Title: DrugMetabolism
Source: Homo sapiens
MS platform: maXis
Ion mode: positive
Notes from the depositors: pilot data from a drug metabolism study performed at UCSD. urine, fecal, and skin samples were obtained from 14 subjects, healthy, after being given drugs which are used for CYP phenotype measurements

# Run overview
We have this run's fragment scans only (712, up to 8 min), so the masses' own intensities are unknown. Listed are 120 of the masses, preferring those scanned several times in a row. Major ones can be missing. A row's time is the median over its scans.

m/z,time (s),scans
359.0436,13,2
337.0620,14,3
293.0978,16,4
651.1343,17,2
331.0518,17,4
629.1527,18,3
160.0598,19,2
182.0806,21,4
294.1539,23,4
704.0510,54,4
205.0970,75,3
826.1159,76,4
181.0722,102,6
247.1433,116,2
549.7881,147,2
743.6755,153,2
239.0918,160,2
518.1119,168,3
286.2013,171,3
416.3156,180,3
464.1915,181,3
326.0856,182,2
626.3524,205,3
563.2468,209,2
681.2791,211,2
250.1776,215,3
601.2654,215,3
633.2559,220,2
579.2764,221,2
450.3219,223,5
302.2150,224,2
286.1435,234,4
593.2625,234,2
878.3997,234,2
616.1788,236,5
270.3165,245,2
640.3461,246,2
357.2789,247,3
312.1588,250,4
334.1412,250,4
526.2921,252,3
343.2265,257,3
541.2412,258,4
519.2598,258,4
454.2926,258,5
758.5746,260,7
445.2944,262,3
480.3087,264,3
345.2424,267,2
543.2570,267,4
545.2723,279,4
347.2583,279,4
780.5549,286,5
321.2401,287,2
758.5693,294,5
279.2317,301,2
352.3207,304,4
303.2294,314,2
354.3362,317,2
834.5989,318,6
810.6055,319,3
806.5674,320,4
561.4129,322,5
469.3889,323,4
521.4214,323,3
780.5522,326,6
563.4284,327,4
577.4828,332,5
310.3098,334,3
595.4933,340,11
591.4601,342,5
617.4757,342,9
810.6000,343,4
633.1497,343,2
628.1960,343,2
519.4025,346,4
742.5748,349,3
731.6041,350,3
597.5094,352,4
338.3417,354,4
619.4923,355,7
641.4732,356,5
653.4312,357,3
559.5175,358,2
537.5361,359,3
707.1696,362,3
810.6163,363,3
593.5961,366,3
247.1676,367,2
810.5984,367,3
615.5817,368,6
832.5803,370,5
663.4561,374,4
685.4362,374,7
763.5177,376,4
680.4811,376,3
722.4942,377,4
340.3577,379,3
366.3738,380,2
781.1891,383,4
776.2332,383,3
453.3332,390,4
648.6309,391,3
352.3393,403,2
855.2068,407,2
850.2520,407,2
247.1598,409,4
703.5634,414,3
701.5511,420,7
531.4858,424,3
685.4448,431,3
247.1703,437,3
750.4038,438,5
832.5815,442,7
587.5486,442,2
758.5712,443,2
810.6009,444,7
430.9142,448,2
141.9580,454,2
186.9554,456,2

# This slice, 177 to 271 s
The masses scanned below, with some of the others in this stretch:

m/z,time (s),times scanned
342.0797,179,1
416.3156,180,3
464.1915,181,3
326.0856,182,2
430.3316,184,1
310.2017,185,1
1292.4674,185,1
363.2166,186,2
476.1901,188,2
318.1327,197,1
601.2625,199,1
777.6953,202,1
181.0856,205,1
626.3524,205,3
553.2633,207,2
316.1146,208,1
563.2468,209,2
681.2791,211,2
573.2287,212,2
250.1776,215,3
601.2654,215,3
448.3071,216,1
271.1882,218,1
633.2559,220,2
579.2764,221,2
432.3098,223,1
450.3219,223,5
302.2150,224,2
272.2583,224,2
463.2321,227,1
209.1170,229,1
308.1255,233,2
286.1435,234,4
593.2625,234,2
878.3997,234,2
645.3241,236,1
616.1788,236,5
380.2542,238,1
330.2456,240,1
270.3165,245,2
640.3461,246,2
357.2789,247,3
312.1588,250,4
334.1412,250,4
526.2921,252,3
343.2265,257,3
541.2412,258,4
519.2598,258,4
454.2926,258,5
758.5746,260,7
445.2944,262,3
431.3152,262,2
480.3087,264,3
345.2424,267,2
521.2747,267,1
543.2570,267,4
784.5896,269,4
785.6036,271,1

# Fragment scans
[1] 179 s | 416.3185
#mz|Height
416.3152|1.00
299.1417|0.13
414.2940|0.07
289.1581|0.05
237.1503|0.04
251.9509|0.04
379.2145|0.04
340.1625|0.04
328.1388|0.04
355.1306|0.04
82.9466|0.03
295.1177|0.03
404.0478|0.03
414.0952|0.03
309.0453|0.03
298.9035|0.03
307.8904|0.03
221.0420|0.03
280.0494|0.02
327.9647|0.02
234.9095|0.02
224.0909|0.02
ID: Ion formula probably C26H42NO3+. A better scan would help confirm this.

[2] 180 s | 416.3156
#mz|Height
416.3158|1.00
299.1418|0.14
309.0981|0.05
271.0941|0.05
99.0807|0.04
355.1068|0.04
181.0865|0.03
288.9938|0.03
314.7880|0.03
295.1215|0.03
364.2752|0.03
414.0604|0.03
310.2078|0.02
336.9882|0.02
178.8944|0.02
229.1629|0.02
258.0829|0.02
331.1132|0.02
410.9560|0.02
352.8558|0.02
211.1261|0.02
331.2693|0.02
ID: Ion formula probably C26H42NO3+. A better scan would help confirm this.

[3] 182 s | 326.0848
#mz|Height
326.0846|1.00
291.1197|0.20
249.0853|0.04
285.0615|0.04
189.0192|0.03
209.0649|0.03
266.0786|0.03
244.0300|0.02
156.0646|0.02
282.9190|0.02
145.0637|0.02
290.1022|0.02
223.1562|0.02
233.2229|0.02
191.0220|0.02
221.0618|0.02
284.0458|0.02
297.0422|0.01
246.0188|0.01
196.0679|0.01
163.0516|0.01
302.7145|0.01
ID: [M+H]+ of C18H13ClFN3, probably Midazolam, Cc1ncc2n1-c1ccc(Cl)cc1C(c1ccccc1F)=NC2.

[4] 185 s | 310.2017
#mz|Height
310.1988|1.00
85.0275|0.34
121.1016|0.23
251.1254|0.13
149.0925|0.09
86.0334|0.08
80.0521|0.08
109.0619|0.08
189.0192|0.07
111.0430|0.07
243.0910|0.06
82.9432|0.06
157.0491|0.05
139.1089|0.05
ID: Ion formula C17H28NO4+; adduct and structure open. Estimated probability 0.97. Likely class: Fatty Acyls.
Peaks:
85.0275 C4H5O2+
111.0430 C6H7O2+
121.1016 C9H13+
157.0491 C7H9O4+
251.1254 C14H19O4+
310.1988 precursor

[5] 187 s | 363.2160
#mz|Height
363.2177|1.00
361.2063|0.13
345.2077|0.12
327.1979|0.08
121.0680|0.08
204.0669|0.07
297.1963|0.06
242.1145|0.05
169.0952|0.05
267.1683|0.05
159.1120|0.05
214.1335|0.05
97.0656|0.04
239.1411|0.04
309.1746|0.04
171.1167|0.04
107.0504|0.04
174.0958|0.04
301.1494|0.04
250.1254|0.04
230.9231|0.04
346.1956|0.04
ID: Ion formula probably C21H31O5+.

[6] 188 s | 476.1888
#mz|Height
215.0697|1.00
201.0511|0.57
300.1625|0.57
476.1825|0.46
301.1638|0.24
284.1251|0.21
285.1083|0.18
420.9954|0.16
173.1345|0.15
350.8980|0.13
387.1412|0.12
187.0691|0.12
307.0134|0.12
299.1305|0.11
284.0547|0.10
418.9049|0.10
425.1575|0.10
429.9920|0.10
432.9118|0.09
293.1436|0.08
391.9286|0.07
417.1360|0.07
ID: Ion formula probably C24H30NO9+. A better scan would help confirm this.

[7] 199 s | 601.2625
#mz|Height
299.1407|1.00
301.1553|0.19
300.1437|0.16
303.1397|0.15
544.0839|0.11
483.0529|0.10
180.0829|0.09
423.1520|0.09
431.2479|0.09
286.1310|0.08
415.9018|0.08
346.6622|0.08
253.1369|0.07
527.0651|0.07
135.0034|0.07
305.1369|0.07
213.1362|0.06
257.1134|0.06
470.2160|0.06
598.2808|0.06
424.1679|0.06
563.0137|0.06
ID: Ion formula probably C33H37N4O7+. A better scan would help confirm this. Estimated probability 0.85.
Peaks:
135.0034 C2H3N2O5+
253.1369 C9H21N2O6+
257.1134 C11H17N2O5+
286.1310 C19H16N3+
431.2479 C31H31N2+
470.2160 C26H32NO7+

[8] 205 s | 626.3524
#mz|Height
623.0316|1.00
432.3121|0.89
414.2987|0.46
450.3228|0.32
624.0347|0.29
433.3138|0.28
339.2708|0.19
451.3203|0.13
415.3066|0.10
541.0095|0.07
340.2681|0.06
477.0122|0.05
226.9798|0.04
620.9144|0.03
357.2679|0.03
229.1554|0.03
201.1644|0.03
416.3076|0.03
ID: C32H52NO11+; most likely C32H51NO11 as [M+H]+. No structure assigned. Estimated probability 0.97.
Peaks:
339.2708 C24H35O+
414.2987 C26H40NO3+
432.3121 C26H42NO4+
450.3228 C26H44NO5+
Chance of each structure for C32H51NO11 [M+H]+:
Glycochenodeoxycholic acid 3-glucuronide, CC(CCC(=O)NCC(=O)O)C1CCC2C3C(O)CC4CC(OC5OC(C(=O)O)C(O)C(O)C5O)CCC4(C)C3CCC12C (0.24)
CC(CCC(=O)NCC(=O)O)C1CCC2C3CCC4CC(OC5OC(C(=O)O)C(O)C(O)C5O)CCC4(C)C3CC(O)C12C (in silico) (0.05)
none of these (0.71)

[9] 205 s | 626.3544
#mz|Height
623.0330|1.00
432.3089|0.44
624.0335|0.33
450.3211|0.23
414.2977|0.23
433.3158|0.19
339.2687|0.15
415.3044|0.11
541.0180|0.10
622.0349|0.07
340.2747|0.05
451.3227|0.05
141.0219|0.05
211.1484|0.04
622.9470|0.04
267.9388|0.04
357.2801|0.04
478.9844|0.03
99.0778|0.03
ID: C32H52NO11+; most likely C32H51NO11 as [M+H]+. No structure assigned. Some main peaks are unassigned, so the spectrum may be mixed.

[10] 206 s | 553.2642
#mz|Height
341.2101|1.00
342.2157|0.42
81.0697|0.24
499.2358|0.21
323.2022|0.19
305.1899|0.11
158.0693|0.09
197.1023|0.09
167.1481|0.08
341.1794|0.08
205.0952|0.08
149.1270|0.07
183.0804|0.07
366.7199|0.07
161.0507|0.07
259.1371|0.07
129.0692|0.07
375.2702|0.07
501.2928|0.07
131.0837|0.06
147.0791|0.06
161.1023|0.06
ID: Ion formula probably C28H41O11+. Estimated probability 0.59.
Peaks:
81.0697 C6H9+
129.0692 C10H9+
131.0837 C10H11+
147.0791 C10H11O+
183.0804 C13H11O+
197.1023 C7H17O6+
341.1794 C14H29O9+
341.2101 C22H29O3+
499.2358 C28H35O8+

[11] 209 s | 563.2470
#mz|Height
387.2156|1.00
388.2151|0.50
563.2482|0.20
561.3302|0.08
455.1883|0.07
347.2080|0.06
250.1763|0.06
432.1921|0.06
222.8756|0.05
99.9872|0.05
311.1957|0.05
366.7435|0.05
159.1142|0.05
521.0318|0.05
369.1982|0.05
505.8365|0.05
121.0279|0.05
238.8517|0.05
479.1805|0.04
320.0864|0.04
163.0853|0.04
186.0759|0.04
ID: Ion formula probably C27H40NaO11+. A better scan would help confirm this. Estimated probability 0.79.
Peaks:
121.0279 C7H5O2+
311.1957 C19H28NaO2+
347.2080 C17H31O7+
563.2482 precursor

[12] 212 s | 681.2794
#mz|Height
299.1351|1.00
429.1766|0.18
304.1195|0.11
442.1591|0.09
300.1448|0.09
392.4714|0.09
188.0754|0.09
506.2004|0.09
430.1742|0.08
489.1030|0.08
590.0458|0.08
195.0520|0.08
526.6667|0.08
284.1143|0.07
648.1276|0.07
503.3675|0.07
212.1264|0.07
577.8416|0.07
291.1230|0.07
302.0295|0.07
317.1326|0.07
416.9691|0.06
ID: No confident match or formula.

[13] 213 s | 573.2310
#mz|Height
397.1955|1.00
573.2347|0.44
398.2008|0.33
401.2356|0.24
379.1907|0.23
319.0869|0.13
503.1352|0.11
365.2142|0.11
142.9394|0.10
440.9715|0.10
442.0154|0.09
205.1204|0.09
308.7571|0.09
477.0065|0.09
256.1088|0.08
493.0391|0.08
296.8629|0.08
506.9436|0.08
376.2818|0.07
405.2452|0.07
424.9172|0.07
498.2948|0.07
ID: Ion formula probably C28H38NaO11+. Estimated probability 0.61.
Peaks:
365.2142 C17H33O8+
397.1955 C22H30NaO5+
573.2347 precursor

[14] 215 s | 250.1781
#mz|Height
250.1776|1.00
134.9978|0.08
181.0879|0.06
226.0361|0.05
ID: Ion formula probably C15H24NO2+. A better scan would help confirm this.

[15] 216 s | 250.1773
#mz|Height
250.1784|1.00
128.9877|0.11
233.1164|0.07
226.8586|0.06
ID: Ion formula probably C15H24NO2+. A better scan would help confirm this.

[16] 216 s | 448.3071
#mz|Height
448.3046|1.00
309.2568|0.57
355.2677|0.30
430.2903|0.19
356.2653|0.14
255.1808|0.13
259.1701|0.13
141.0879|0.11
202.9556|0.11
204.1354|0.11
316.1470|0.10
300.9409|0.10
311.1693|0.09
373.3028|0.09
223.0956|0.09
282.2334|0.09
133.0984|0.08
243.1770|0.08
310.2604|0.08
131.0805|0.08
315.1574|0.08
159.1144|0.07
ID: Ion formula C26H42NO5+; adduct and structure open. Estimated probability 0.90.
Peaks:
223.0956 C12H15O4+
259.1701 C17H23O2+
309.2568 C23H33+
430.2903 C26H40NO4+
448.3046 precursor

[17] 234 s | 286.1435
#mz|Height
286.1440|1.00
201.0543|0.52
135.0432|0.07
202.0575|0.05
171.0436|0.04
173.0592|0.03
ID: C17H19NO3, seen as [M+H]+. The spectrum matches Piperine, O=C(C=CC=Cc1ccc2c(c1)OCO2)N1CCCCC1 (MSI level 2). Regioisomers cannot be ruled out by MS2.
Peaks:
135.0432 C8H7O2+
171.0436 C11H7O2+
173.0592 C11H9O2+
201.0543 C12H9O3+
286.1440 precursor

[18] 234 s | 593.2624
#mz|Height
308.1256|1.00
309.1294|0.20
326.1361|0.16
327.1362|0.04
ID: Appears at about the same time as scan 17, and the two masses fit one molecule, C17H19NO3, as [M+H]+ there and [2M+Na]+ here. The ion is then C34H38N2NaO6+.

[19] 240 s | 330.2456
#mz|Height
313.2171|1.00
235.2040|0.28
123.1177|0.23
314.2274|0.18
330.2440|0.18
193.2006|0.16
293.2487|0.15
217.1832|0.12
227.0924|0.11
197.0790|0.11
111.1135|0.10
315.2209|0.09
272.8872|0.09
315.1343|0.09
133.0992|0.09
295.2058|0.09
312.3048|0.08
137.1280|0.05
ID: Neutral losses: NH3 to 313.2171. Fragments with one fitting formula: 123.1177 C9H15+. Tentative formulas, best first: C21H32NO2+ 0.37; C18H36NO2S+ 0.36.

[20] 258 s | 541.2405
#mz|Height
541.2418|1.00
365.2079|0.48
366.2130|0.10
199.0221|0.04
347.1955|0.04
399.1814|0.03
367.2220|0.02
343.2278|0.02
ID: C28H38NaO9+; most likely C28H38O9 as [M+Na]+. No structure assigned. Estimated probability 0.95.
Peaks:
347.1955 C22H28NaO2+
365.2079 C22H30NaO3+
399.1814 C23H27O6+
541.2418 precursor

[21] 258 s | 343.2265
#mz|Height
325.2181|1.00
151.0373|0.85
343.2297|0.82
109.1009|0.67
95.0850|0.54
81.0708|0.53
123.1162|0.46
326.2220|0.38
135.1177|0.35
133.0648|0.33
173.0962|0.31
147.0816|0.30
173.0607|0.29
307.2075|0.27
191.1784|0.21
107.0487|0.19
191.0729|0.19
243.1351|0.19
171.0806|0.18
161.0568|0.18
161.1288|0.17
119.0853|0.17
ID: Level 3: C22H30O3 | [M+H]+ | 2-Hydroxy-6-[(8Z,11Z)-8,11,14-pentadecatrien-1-yl]benzoic acid or isomer | C(=O)(O)c1c(O)cccc1CCCCCCCC=CCC=CCC=C Chain isomers are possible.
Peaks:
81.0708 C6H9+
95.0850 C7H11+
107.0487 C7H7O+
109.1009 C8H13+
119.0853 C9H11+
123.1162 C9H15+
133.0648 C9H9O+
135.1177 C10H15+
147.0816 C10H11O+
151.0373 C8H7O3+
173.0607 C11H9O2+
243.1351 C16H19O2+
307.2075 C22H27O+
325.2181 C22H29O2+
343.2297 precursor

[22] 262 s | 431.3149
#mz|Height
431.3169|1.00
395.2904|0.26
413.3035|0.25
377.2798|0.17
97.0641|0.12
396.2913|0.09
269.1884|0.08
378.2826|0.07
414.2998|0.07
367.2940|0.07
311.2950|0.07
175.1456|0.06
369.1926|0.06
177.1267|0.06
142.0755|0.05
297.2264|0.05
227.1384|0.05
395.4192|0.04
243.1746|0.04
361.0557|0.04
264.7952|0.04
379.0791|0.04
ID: Ion formula C27H43O4+; adduct and structure open. Estimated probability 0.99.
Peaks:
97.0641 C6H9O+
177.1267 C12H17O+
243.1746 C17H23O+
269.1884 C19H25O+
311.2950 C20H39O2+
377.2798 C27H37O+
395.2904 C27H39O2+
413.3035 C27H41O3+
431.3169 precursor

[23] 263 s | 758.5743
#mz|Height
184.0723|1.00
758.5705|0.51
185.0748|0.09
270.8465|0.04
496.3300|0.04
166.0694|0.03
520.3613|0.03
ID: A weak lead: PC 34:2, C42H80NO8P, [M+H]+. A better scan would help confirm this. Estimated probability 0.66.
Peaks:
184.0723 C5H15NO4P+
758.5705 precursor

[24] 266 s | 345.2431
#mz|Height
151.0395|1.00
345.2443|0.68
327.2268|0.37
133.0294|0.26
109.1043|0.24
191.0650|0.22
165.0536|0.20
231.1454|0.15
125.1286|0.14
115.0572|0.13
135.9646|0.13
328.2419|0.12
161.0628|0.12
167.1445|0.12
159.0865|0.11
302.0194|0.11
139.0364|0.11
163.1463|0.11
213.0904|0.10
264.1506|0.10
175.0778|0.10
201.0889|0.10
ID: C22H33O3+; most likely C22H32O3 as [M+H]+. No structure assigned.

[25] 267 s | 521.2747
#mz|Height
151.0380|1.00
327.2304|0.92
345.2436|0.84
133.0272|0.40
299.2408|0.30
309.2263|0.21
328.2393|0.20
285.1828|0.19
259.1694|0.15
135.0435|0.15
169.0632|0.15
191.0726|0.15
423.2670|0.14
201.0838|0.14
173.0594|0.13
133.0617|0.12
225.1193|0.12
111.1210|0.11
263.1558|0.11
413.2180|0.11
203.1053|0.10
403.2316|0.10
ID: Ion formula probably C28H41O9+. Estimated probability 0.59.
Peaks:
133.0272 C8H5O2+
135.0435 C8H7O2+
151.0380 C8H7O3+
169.0632 C12H9O+
173.0594 C11H9O2+
203.1053 C13H15O2+
259.1694 C17H23O2+
285.1828 C19H25O2+
309.2263 C15H33O6+
327.2304 C22H31O2+
345.2436 C22H33O3+
403.2316 C20H35O8+
413.2180 C21H33O8+

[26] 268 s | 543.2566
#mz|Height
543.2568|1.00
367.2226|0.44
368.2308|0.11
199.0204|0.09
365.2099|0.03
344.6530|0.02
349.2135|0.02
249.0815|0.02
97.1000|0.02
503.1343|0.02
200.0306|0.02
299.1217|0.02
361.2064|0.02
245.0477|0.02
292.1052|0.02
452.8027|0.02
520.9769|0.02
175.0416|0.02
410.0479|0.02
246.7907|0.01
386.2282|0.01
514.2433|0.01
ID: Ion formula probably C28H40NaO9+. Estimated probability 0.83.
Peaks:
97.1000 C7H13+
199.0204 C6H8NaO6+
299.1217 C16H20NaO4+
367.2226 C22H32NaO3+
543.2568 precursor

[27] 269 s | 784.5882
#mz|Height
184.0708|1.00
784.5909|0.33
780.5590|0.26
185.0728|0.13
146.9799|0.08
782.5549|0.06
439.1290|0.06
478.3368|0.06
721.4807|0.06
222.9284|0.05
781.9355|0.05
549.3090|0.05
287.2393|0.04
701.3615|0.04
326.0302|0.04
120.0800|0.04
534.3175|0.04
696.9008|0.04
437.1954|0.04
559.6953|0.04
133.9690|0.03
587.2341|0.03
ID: C44H83NO8P+; most likely C44H82NO8P as [M+H]+. No structure assigned. Estimated probability 0.80. Likely class: Glycerophospholipids.
Peaks:
120.0800 C8H10N+
184.0708 C5H15NO4P+
784.5909 precursor

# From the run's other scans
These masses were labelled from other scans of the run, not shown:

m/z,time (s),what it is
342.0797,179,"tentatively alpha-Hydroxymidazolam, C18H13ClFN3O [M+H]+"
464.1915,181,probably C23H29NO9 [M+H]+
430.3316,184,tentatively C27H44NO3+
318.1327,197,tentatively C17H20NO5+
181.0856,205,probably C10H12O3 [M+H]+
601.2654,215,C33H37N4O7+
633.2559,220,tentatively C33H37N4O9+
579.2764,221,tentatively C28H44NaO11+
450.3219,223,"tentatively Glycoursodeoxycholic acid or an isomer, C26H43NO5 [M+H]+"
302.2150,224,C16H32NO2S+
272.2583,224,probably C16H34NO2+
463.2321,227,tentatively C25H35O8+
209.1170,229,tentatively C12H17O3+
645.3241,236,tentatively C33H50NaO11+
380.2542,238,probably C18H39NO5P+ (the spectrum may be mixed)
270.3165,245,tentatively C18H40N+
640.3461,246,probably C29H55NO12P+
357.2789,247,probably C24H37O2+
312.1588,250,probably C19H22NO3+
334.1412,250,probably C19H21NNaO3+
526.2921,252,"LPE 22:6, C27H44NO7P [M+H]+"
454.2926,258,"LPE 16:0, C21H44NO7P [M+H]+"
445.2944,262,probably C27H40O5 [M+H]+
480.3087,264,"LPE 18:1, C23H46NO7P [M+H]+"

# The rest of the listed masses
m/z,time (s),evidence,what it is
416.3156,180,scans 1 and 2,tentatively C26H42NO3+
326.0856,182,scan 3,"likely Midazolam, C18H13ClFN3 [M+H]+"
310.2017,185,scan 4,C17H28NO4+
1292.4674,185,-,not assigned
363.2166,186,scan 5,tentatively C21H31O5+
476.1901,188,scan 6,tentatively C24H30NO9+
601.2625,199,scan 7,tentatively C33H37N4O7+
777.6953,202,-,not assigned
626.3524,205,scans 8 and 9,probably C32H51NO11 [M+H]+
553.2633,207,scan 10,tentatively C28H41O11+
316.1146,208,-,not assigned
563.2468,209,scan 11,tentatively C27H40NaO11+
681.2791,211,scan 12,not assigned
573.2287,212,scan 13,tentatively C28H38NaO11+
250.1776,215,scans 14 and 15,tentatively C15H24NO2+
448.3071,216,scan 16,C26H42NO5+
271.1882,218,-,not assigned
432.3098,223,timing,probably [M+H-H2O]+ of the molecule that gives 450.3219 (tentatively Glycoursodeoxycholic acid or an isomer)
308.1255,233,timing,probably [M+Na]+ of the molecule that gives 286.1435 (putatively Piperine)
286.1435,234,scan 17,"putatively Piperine, C17H19NO3 [M+H]+"
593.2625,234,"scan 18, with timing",probably [2M+Na]+ of the molecule that gives 286.1435 (putatively Piperine)
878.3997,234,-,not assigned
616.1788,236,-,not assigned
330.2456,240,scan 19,not assigned
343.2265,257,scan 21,"tentatively 2-Hydroxy-6-[(8Z,11Z)-8,11,14-pentadecatrien-1-yl]benzoic acid or an isomer, C22H30O3 [M+H]+"
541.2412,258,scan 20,probably C28H38O9 [M+Na]+
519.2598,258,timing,probably [M+H]+ of the molecule that gives 541.2412 (C28H38O9)
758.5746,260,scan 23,"tentatively PC 34:2, C42H80NO8P [M+H]+"
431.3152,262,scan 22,C27H43O4+
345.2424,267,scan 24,probably C22H32O3 [M+H]+
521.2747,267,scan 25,tentatively C28H41O9+
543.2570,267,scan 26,tentatively C28H40NaO9+
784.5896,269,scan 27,probably C44H82NO8P [M+H]+
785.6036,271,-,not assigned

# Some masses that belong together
- At 223 s, 2 masses probably come from one molecule, tentatively Glycoursodeoxycholic acid or an isomer (C26H43NO5): 450.3219 [M+H]+ and 432.3098 [M+H-H2O]+.
- At 234 s, 3 masses probably come from one molecule, putatively Piperine (C17H19NO3): 286.1435 [M+H]+, 308.1255 [M+Na]+ and 593.2625 [2M+Na]+.
- At 258 s, 2 masses probably come from one molecule, C28H38O9: 541.2412 [M+Na]+ and 519.2598 [M+H]+.